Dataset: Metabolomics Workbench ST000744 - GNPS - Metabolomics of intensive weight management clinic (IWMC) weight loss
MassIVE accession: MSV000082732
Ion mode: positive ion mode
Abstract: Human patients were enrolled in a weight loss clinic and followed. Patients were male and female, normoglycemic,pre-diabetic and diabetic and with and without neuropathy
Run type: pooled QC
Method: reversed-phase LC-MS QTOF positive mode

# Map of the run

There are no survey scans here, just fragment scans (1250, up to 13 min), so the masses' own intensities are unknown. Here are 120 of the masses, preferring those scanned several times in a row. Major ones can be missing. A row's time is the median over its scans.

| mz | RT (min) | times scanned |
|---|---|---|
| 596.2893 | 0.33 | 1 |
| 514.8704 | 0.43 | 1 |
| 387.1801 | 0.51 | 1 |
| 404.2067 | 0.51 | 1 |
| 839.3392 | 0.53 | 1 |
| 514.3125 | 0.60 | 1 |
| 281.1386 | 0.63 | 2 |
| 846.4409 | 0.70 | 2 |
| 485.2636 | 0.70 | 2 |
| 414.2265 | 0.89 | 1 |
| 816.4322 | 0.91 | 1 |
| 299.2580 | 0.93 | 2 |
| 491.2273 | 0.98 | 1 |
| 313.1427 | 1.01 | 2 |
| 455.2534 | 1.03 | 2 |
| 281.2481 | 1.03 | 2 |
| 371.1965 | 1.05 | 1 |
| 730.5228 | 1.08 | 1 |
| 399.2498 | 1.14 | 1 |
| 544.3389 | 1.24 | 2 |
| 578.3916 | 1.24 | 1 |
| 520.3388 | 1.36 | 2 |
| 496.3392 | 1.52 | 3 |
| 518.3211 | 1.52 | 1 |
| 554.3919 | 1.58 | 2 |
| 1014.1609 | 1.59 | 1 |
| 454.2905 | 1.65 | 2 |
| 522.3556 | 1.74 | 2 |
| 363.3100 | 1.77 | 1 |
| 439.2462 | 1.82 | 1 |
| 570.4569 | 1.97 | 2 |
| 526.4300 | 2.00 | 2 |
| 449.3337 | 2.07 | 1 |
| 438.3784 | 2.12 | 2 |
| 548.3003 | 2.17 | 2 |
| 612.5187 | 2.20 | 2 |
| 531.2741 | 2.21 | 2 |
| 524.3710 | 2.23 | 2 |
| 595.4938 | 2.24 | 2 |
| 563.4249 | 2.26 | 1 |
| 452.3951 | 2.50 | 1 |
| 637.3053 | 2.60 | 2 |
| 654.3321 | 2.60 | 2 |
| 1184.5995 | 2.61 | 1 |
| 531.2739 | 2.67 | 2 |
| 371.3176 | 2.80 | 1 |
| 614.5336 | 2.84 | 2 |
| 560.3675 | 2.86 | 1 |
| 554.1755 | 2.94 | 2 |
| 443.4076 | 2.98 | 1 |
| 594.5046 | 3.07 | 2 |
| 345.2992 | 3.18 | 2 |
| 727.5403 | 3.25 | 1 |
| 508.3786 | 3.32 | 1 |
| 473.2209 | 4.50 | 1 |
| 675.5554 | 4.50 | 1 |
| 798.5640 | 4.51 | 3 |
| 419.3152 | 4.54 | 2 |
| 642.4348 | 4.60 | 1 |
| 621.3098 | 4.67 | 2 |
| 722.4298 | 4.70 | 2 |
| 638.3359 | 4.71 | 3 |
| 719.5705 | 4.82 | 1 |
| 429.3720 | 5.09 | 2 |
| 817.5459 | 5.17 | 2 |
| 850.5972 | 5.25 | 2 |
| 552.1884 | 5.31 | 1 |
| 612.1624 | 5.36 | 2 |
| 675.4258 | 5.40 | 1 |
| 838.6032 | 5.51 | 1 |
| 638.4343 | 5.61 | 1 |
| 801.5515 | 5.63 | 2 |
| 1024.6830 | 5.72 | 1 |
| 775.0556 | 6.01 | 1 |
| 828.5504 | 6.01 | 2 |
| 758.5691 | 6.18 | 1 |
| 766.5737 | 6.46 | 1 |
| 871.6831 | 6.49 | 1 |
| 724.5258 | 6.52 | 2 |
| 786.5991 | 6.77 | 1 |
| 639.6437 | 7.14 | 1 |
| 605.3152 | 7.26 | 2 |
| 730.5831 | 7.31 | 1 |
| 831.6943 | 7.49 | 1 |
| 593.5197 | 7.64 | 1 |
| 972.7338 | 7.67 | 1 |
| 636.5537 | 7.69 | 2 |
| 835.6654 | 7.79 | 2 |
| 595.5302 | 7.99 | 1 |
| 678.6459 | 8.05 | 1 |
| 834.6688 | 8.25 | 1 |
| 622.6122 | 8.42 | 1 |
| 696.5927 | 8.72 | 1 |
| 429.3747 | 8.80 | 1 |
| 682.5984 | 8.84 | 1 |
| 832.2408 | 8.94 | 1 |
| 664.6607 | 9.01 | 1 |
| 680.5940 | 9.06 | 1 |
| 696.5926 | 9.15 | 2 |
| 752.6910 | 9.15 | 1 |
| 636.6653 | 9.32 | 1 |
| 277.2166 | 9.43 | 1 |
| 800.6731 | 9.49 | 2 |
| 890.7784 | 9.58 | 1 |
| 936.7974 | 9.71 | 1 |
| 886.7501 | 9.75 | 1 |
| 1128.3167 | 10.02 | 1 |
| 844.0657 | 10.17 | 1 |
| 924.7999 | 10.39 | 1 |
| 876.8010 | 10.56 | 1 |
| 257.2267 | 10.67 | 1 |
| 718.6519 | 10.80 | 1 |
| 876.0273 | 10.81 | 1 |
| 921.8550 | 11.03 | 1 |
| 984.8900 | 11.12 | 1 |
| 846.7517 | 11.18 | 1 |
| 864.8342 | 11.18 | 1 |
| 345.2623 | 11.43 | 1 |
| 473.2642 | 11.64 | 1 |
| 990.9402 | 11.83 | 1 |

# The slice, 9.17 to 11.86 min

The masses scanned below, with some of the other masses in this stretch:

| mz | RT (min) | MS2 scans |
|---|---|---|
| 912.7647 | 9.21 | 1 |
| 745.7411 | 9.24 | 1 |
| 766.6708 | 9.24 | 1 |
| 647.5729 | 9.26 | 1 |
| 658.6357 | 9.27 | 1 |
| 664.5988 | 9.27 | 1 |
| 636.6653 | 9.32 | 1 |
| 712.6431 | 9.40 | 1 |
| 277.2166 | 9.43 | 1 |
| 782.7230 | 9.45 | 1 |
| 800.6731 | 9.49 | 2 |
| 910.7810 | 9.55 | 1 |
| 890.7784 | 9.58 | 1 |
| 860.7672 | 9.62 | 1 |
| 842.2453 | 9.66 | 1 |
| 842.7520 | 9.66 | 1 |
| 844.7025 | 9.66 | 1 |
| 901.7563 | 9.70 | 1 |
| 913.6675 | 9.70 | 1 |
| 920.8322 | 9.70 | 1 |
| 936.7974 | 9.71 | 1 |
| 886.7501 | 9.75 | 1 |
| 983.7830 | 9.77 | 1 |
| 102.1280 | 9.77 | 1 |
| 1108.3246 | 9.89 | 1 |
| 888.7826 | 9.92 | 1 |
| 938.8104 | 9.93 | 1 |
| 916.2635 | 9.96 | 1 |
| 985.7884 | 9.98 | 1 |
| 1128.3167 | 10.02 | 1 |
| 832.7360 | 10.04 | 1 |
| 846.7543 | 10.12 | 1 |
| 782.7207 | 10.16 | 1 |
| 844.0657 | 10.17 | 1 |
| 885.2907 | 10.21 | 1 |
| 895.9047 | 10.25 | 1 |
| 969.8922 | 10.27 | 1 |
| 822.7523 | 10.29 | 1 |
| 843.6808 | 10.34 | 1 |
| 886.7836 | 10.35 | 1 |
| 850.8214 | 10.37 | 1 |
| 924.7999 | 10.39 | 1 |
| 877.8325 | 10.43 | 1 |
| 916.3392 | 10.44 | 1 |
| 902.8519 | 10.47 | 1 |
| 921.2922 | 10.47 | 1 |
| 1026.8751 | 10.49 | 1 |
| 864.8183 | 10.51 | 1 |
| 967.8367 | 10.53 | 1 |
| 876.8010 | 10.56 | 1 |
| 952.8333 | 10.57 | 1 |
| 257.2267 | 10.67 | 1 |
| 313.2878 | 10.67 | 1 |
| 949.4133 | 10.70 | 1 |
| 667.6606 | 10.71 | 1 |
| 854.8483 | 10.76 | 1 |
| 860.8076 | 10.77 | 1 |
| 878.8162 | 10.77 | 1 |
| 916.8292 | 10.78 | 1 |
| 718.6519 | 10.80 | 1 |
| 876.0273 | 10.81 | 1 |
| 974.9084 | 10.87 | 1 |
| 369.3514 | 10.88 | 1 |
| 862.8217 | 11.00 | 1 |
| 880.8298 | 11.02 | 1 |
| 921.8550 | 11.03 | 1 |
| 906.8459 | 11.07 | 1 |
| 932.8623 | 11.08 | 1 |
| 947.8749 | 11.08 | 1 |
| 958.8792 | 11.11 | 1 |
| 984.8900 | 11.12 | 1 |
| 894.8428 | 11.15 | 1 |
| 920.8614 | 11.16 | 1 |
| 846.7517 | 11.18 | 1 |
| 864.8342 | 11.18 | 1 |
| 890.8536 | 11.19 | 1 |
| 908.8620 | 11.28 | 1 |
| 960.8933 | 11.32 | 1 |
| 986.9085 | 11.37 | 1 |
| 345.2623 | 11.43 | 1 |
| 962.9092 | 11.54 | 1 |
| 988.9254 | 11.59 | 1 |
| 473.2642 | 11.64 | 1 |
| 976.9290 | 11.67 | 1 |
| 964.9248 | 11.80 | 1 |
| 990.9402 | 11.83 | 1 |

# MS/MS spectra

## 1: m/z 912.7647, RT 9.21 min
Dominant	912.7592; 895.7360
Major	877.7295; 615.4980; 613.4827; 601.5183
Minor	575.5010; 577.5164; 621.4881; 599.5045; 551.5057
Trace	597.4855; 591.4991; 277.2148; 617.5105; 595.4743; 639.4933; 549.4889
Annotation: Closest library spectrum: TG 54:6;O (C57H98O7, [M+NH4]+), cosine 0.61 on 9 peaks; too weak to name it. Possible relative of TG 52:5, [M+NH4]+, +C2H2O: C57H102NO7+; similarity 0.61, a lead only. Formula: undetermined. Losses from the precursor: H2O + NH3 to 877.7295.

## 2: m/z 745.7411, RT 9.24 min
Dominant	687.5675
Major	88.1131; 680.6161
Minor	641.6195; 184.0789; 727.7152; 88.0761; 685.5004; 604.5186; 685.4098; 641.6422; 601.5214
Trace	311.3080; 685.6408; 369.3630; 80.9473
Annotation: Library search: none. Formula: undetermined. Small ions: 88.1131 C5H14N+, 88.0761 C4H10NO+.

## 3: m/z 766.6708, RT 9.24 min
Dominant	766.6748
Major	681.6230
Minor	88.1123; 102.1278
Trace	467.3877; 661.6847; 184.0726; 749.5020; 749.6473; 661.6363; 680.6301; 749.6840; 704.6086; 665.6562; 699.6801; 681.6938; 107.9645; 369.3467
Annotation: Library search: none. Formula: undetermined. Small ions: 102.1278 C6H16N+, 88.1123 C5H14N+.

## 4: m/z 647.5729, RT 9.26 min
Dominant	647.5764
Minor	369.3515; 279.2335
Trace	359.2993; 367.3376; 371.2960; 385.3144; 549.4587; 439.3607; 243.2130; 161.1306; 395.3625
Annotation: A weak lead: CE 18:3, C45H74O2, [M+H]+.
Peaks: 279.2335: C18H31O2+; 367.3376: C27H43+; 369.3515: C27H45+; 371.2960: C25H39O2+; 647.5764: C45H75O2+ (precursor)

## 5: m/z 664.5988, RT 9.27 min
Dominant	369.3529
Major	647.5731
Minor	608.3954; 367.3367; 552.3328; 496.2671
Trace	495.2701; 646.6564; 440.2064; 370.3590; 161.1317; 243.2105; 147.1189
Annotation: Appears at about the same time as scan 4, and together they fit one molecule, C45H74O2, as [M+H]+ there and [M+NH4]+ here. cholesteryl ester; CE 18:3; C45H74O2; [M+NH4]+.
Peaks: 367.3367: C27H43+; 369.3529: C27H45+; 647.5731: C45H75O2+

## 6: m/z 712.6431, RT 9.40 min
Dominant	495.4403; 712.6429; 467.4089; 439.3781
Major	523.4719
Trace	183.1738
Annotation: Lipid: TG 40:0 (C43H82O6, [M+NH4]+). Only the total of carbons and double bonds is known.
Peaks: 439.3781: C27H51O4+; 467.4089: C29H55O4+; 495.4403: C31H59O4+; 523.4719: C33H63O4+; 712.6429: C43H86NO6+ (precursor)

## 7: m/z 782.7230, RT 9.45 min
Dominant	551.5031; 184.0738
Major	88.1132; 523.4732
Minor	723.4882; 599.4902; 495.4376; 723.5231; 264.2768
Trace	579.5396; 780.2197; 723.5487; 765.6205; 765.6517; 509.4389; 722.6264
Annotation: Precursor ion composition C48H96NO6+; no structure assigned.
Peaks: 523.4732: C33H63O4+; 551.5031: C35H67O4+

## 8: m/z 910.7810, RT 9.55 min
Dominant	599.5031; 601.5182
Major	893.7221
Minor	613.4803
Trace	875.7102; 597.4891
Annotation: Ion C58H104NO6+, likely [M+NH4]+ of C58H100O6; structure open. Likely class: Glycerolipids.
Peaks: 599.5031: C39H67O4+; 601.5182: C39H69O4+; 613.4803: C39H65O5+

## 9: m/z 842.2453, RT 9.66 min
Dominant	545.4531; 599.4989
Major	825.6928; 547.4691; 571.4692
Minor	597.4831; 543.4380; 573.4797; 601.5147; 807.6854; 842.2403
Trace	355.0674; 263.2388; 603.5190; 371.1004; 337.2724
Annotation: Reads as siloxane background ion. A better scan would help confirm this.

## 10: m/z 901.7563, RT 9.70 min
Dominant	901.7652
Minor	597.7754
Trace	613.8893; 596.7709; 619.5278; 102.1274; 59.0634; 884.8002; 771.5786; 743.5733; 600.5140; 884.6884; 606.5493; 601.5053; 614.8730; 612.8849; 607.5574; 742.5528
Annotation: Tentative composition C55H101N2O7+. This ion alone may not settle the call.

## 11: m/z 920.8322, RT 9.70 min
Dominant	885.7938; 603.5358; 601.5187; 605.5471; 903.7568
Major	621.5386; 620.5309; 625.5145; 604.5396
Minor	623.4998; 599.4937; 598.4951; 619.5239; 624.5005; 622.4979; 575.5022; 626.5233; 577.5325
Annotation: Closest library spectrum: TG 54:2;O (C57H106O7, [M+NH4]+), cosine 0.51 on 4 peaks; too weak to name it. Formula: undetermined. Losses from the precursor: H2O + NH3 to 885.7938.

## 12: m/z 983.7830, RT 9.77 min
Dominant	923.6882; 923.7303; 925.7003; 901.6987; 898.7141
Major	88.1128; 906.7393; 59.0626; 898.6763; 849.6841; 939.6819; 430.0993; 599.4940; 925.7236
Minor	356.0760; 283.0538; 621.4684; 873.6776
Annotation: Tentative composition C63H103N2O6+. This ion alone may not settle the call.
Peaks: 88.1128: C5H14N+; 599.4940: C41H63N2O+; 621.4684: C44H61O2+; 849.6841: C57H89N2O3+; 898.6763: C57H90N2O6+•; 898.7141: C58H94N2O5+•; 901.6987: C57H93N2O6+; 906.7393: C61H96NO4+; 923.7303: C60H95N2O5+; 925.7003: C59H93N2O6+; 925.7236: C61H97O6+

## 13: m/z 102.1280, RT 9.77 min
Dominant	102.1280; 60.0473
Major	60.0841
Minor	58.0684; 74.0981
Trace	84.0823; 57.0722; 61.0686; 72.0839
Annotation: Tentative composition C6H16N+.

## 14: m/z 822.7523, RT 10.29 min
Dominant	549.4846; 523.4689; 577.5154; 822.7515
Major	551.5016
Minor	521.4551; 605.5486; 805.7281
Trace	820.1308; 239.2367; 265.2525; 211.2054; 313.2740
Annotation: triacylglycerol; TG 48:1; C51H96O6; [M+NH4]+. Only the total of carbons and double bonds is known.
Peaks: 521.4551: C33H61O4+; 551.5016: C35H67O4+; 605.5486: C39H73O4+; 805.7281: C51H97O6+; 822.7515: C51H100NO6+ (precursor)

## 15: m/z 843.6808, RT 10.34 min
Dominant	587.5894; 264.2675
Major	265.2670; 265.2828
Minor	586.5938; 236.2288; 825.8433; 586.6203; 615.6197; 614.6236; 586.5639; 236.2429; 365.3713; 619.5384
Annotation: Appears at about the same time as scan 14, and together they fit one molecule, C51H96O6, as [M+NH4]+ there and [M+K]+ here. So this ion is probably C51H96KO6+.

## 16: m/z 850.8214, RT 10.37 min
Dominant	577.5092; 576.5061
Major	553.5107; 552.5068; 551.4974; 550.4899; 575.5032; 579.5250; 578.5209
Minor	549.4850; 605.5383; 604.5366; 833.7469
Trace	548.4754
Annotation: Tentative composition C54H108NO5+. The call may need more than this one scan. Much of the strong signal is not assigned to this ion.

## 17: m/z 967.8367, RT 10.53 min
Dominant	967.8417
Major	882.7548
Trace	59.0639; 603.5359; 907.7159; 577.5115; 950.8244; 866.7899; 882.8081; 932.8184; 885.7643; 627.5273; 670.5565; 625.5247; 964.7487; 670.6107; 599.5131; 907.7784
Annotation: Tentative composition C61H111N2O6+. This ion alone may not settle the call.
Peaks: 577.5115: C39H65N2O+; 603.5359: C39H71O4+; 882.7548: C56H100NO6+; 885.7643: C55H101N2O6+; 967.8417: C61H111N2O6+ (precursor)

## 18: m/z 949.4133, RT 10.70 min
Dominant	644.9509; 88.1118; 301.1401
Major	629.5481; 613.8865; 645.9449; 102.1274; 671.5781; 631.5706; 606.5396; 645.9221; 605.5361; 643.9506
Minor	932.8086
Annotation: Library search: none. Formula: undetermined. Small ions: 102.1274 C6H16N+, 88.1118 C5H14N+.

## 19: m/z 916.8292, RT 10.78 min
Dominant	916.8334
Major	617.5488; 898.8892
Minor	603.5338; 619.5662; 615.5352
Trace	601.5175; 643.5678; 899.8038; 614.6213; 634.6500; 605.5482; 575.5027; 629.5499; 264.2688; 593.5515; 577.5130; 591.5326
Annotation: triacylglycerol; TG 55:3; C58H106O6; [M+NH4]+.
Peaks: 264.2688: C18H34N+; 575.5027: C37H67O4+; 591.5326: C38H71O4+; 593.5515: C38H73O4+; 601.5175: C39H69O4+; 603.5338: C39H71O4+; 605.5482: C39H73O4+; 614.6213: C42H80NO+; 615.5352: C40H71O4+; 617.5488: C40H73O4+; 619.5662: C40H75O4+; 629.5499: C41H73O4+; 634.6500: C42H84NO2+; 643.5678: C42H75O4+; 899.8038: C58H107O6+; 916.8334: C58H110NO6+ (precursor)

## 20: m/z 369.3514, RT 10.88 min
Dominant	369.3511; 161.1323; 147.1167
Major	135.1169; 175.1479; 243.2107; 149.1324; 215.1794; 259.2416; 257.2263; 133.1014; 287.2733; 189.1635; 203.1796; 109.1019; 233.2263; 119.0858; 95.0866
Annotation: Composition C27H45+; not identified further. Likely class: Steroids and steroid derivatives.
Peaks: 95.0866: C7H11+; 109.1019: C8H13+; 119.0858: C9H11+; 133.1014: C10H13+; 135.1169: C10H15+; 147.1167: C11H15+; 149.1324: C11H17+; 161.1323: C12H17+; 175.1479: C13H19+; 189.1635: C14H21+; 203.1796: C15H23+; 215.1794: C16H23+; 233.2263: C17H29+; 243.2107: C18H27+; 257.2263: C19H29+; 259.2416: C19H31+; 287.2733: C21H35+; 369.3511: C27H45+ (precursor)

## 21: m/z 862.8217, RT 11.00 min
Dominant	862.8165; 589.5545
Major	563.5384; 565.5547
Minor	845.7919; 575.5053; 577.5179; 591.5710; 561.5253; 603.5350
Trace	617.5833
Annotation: Tentative: TG O-52:2 (C55H104O5, [M+NH4]+). Compound class: ether triacylglycerol.
Peaks: 561.5253: C37H69O3+; 563.5384: C37H71O3+; 565.5547: C37H73O3+; 577.5179: C37H69O4+; 589.5545: C39H73O3+; 862.8165: C55H108NO5+ (precursor)

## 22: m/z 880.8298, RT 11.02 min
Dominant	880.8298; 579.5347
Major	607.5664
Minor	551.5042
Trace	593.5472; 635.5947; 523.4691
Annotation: Lipid: TG 52:0 (C55H106O6, [M+NH4]+).
Peaks: 551.5042: C35H67O4+; 579.5347: C37H71O4+; 607.5664: C39H75O4+; 880.8298: C55H110NO6+ (precursor)

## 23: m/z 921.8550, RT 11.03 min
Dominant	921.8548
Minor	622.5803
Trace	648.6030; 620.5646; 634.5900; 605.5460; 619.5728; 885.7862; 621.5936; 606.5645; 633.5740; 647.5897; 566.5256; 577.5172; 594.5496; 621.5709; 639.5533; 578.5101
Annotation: Tentative composition C57H113N2O6+. This ion alone may not settle the call.
Peaks: 594.5496: C37H72NO4+; 605.5460: C34H73N2O6+; 620.5646: C39H74NO4+; 621.5936: C39H77N2O3+; 622.5803: C39H76NO4+; 639.5533: C39H75O6+; 921.8548: C57H113N2O6+ (precursor)

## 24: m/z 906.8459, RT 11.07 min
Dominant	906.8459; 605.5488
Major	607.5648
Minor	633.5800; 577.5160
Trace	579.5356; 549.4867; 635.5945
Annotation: Lipid: TG 54:1 (C57H108O6, [M+NH4]+).
Peaks: 605.5488: C39H73O4+; 607.5648: C39H75O4+; 633.5800: C41H77O4+; 906.8459: C57H112NO6+ (precursor)

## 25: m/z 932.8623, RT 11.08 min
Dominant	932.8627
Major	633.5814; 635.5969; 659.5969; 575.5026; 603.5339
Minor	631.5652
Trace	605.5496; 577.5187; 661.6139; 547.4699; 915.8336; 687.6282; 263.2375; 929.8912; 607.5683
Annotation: Level 3: TG 56:2 | C59H110O6 | [M+NH4]+.
Peaks: 547.4699: C35H63O4+; 575.5026: C37H67O4+; 577.5187: C37H69O4+; 603.5339: C39H71O4+; 605.5496: C39H73O4+; 631.5652: C41H75O4+; 633.5814: C41H77O4+; 635.5969: C41H79O4+; 659.5969: C43H79O4+; 661.6139: C43H81O4+; 687.6282: C45H83O4+; 915.8336: C59H111O6+; 932.8627: C59H114NO6+ (precursor)

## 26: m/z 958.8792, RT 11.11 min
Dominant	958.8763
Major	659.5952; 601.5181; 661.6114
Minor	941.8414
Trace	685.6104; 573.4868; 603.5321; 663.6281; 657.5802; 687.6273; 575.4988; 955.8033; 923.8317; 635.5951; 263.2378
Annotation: [M+NH4]+ of TG 58:3, C61H112O6 (rule-based lipid annotation).
Peaks: 573.4868: C37H65O4+; 601.5181: C39H69O4+; 603.5321: C39H71O4+; 657.5802: C43H77O4+; 659.5952: C43H79O4+; 661.6114: C43H81O4+; 663.6281: C43H83O4+; 685.6104: C45H81O4+; 687.6273: C45H83O4+; 958.8763: C61H116NO6+ (precursor)

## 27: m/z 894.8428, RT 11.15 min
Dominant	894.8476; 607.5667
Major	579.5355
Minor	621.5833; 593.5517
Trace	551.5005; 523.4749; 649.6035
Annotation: [M+NH4]+ of TG 53:0, C56H108O6 (rule-based lipid annotation).
Peaks: 579.5355: C37H71O4+; 593.5517: C38H73O4+; 607.5667: C39H75O4+; 621.5833: C40H77O4+; 894.8476: C56H112NO6+ (precursor)

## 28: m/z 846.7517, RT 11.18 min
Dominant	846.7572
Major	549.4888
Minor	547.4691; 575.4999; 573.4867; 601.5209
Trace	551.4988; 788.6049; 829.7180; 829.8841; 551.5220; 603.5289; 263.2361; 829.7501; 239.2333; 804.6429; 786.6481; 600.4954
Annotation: [M+NH4]+ of TG 50:3, C53H96O6 (rule-based lipid annotation). Sum composition; the individual chains are not resolved.
Peaks: 549.4888: C35H65O4+; 573.4867: C37H65O4+; 601.5209: C39H69O4+; 846.7572: C53H100NO6+ (precursor)

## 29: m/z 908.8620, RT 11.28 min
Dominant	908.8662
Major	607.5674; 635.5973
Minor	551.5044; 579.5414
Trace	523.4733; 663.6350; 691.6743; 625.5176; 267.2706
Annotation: triacylglycerol; TG 54:0; C57H110O6; [M+NH4]+.
Peaks: 523.4733: C33H63O4+; 551.5044: C35H67O4+; 607.5674: C39H75O4+; 635.5973: C41H79O4+; 908.8662: C57H114NO6+ (precursor)

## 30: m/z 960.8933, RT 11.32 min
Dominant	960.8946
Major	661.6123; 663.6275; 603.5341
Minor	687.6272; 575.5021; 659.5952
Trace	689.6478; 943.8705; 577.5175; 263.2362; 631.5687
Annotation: triacylglycerol; TG 58:2; C61H114O6; [M+NH4]+.
Peaks: 575.5021: C37H67O4+; 603.5341: C39H71O4+; 659.5952: C43H79O4+; 661.6123: C43H81O4+; 663.6275: C43H83O4+; 687.6272: C45H83O4+; 689.6478: C45H85O4+; 943.8705: C61H115O6+; 960.8946: C61H118NO6+ (precursor)

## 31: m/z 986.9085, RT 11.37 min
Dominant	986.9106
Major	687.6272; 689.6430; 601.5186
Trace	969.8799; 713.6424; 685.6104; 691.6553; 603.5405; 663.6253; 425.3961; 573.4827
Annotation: Lipid: TG 60:3 (C63H116O6, [M+NH4]+).
Peaks: 601.5186: C39H69O4+; 685.6104: C45H81O4+; 687.6272: C45H83O4+; 689.6430: C45H85O4+; 713.6424: C47H85O4+; 969.8799: C63H117O6+; 986.9106: C63H120NO6+ (precursor)

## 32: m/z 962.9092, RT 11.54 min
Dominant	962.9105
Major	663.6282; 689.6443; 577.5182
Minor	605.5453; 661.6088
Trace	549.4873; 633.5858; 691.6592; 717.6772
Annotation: [M+NH4]+ of TG 58:1, C61H116O6 (rule-based lipid annotation).
Peaks: 577.5182: C37H69O4+; 663.6282: C43H83O4+; 689.6443: C45H85O4+; 962.9105: C61H120NO6+ (precursor)

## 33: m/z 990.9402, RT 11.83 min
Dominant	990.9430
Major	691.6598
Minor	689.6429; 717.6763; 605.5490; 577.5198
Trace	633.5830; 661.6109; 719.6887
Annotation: Level 3: TG 60:1 | C63H120O6 | [M+NH4]+.
Peaks: 577.5198: C37H69O4+; 605.5490: C39H73O4+; 633.5830: C41H77O4+; 661.6109: C43H81O4+; 689.6429: C45H85O4+; 691.6598: C45H87O4+; 717.6763: C47H89O4+; 990.9430: C63H124NO6+ (precursor)

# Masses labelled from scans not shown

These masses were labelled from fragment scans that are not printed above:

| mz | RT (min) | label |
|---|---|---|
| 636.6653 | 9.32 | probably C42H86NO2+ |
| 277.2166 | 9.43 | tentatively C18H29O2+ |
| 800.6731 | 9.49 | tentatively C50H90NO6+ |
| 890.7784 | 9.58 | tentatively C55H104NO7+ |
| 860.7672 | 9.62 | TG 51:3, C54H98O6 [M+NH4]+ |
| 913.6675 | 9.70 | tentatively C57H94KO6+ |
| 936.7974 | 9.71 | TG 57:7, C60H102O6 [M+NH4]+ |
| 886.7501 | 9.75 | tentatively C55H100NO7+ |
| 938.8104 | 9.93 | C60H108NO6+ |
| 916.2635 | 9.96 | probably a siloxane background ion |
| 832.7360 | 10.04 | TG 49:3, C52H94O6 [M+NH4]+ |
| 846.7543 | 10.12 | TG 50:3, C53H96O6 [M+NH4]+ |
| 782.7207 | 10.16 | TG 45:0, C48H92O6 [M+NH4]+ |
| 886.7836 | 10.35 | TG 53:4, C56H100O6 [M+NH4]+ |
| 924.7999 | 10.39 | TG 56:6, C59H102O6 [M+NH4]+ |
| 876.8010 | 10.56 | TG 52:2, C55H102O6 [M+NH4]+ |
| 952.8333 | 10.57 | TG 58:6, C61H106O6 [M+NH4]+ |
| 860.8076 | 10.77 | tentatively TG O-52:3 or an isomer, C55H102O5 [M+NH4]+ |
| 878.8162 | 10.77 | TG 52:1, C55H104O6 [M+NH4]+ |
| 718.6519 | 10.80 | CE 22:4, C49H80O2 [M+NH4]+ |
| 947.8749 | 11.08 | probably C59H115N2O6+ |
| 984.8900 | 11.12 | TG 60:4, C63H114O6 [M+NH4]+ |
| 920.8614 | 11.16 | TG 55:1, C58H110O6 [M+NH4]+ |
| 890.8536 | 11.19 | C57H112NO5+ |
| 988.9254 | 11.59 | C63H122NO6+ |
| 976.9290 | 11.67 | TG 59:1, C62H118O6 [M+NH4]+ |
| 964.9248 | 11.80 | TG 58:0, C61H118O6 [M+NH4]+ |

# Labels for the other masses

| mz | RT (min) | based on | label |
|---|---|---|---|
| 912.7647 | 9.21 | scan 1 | unknown |
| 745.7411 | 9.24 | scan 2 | unknown |
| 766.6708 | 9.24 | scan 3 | unknown |
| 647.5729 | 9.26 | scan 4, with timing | probably [M+H]+ of the molecule that gives 664.5988 (CE 18:3) |
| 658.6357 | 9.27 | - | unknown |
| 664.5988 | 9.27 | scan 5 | CE 18:3, C45H74O2 [M+NH4]+ |
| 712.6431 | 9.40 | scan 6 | TG 40:0, C43H82O6 [M+NH4]+ |
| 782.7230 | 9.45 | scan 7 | C48H96NO6+ |
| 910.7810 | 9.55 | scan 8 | probably C58H100O6 [M+NH4]+ |
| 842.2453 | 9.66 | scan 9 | probably a siloxane background ion |
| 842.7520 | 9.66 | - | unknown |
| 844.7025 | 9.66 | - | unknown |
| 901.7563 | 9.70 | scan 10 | tentatively C55H101N2O7+ |
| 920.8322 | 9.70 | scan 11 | unknown |
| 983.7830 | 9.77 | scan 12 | tentatively C63H103N2O6+ |
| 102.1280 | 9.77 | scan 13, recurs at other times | tentatively C6H16N+ (perhaps background, or a peak's tail) |
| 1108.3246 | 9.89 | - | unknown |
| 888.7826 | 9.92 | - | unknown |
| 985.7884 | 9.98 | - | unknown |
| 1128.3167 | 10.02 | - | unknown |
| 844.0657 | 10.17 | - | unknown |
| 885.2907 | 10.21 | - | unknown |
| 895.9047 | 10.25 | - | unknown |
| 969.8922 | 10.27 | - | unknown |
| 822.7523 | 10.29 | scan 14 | TG 48:1, C51H96O6 [M+NH4]+ |
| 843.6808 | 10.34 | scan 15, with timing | probably [M+K]+ of the molecule that gives 822.7523 (TG 48:1) |
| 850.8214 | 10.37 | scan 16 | tentatively C54H108NO5+ (the spectrum may be mixed) |
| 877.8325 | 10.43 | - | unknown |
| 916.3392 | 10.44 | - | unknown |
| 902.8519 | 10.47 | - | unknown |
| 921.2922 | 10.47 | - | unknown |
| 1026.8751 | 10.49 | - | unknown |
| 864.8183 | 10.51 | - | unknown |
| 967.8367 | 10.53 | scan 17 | tentatively C61H111N2O6+ |
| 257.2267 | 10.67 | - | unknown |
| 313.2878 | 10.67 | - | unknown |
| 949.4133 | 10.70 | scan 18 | unknown |
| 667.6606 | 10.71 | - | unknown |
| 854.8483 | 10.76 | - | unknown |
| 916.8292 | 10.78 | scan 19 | TG 55:3, C58H106O6 [M+NH4]+ |
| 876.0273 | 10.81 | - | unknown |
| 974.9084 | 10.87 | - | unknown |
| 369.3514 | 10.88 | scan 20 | C27H45+ |
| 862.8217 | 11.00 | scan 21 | tentatively TG O-52:2 or an isomer, C55H104O5 [M+NH4]+ |
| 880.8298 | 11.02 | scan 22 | TG 52:0, C55H106O6 [M+NH4]+ |
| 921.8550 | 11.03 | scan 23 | tentatively C57H113N2O6+ |
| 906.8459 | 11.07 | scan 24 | TG 54:1, C57H108O6 [M+NH4]+ |
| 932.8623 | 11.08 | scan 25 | TG 56:2, C59H110O6 [M+NH4]+ |
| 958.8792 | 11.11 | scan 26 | TG 58:3, C61H112O6 [M+NH4]+ |
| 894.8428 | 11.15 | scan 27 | TG 53:0, C56H108O6 [M+NH4]+ |
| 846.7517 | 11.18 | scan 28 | TG 50:3, C53H96O6 [M+NH4]+ |
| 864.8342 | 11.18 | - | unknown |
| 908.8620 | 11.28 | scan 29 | TG 54:0, C57H110O6 [M+NH4]+ |
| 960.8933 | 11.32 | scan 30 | TG 58:2, C61H114O6 [M+NH4]+ |
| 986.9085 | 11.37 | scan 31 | TG 60:3, C63H116O6 [M+NH4]+ |
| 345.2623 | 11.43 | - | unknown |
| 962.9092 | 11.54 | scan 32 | TG 58:1, C61H116O6 [M+NH4]+ |
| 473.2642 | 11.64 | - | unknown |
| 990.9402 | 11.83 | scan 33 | TG 60:1, C63H120O6 [M+NH4]+ |

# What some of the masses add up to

- At 9.27 min, 2 masses probably come from one molecule, CE 18:3 (C45H74O2): 664.5988 [M+NH4]+ and 647.5729 [M+H]+.
- At 10.29 min, 2 masses probably come from one molecule, TG 48:1 (C51H96O6): 822.7523 [M+NH4]+ and 843.6808 [M+K]+.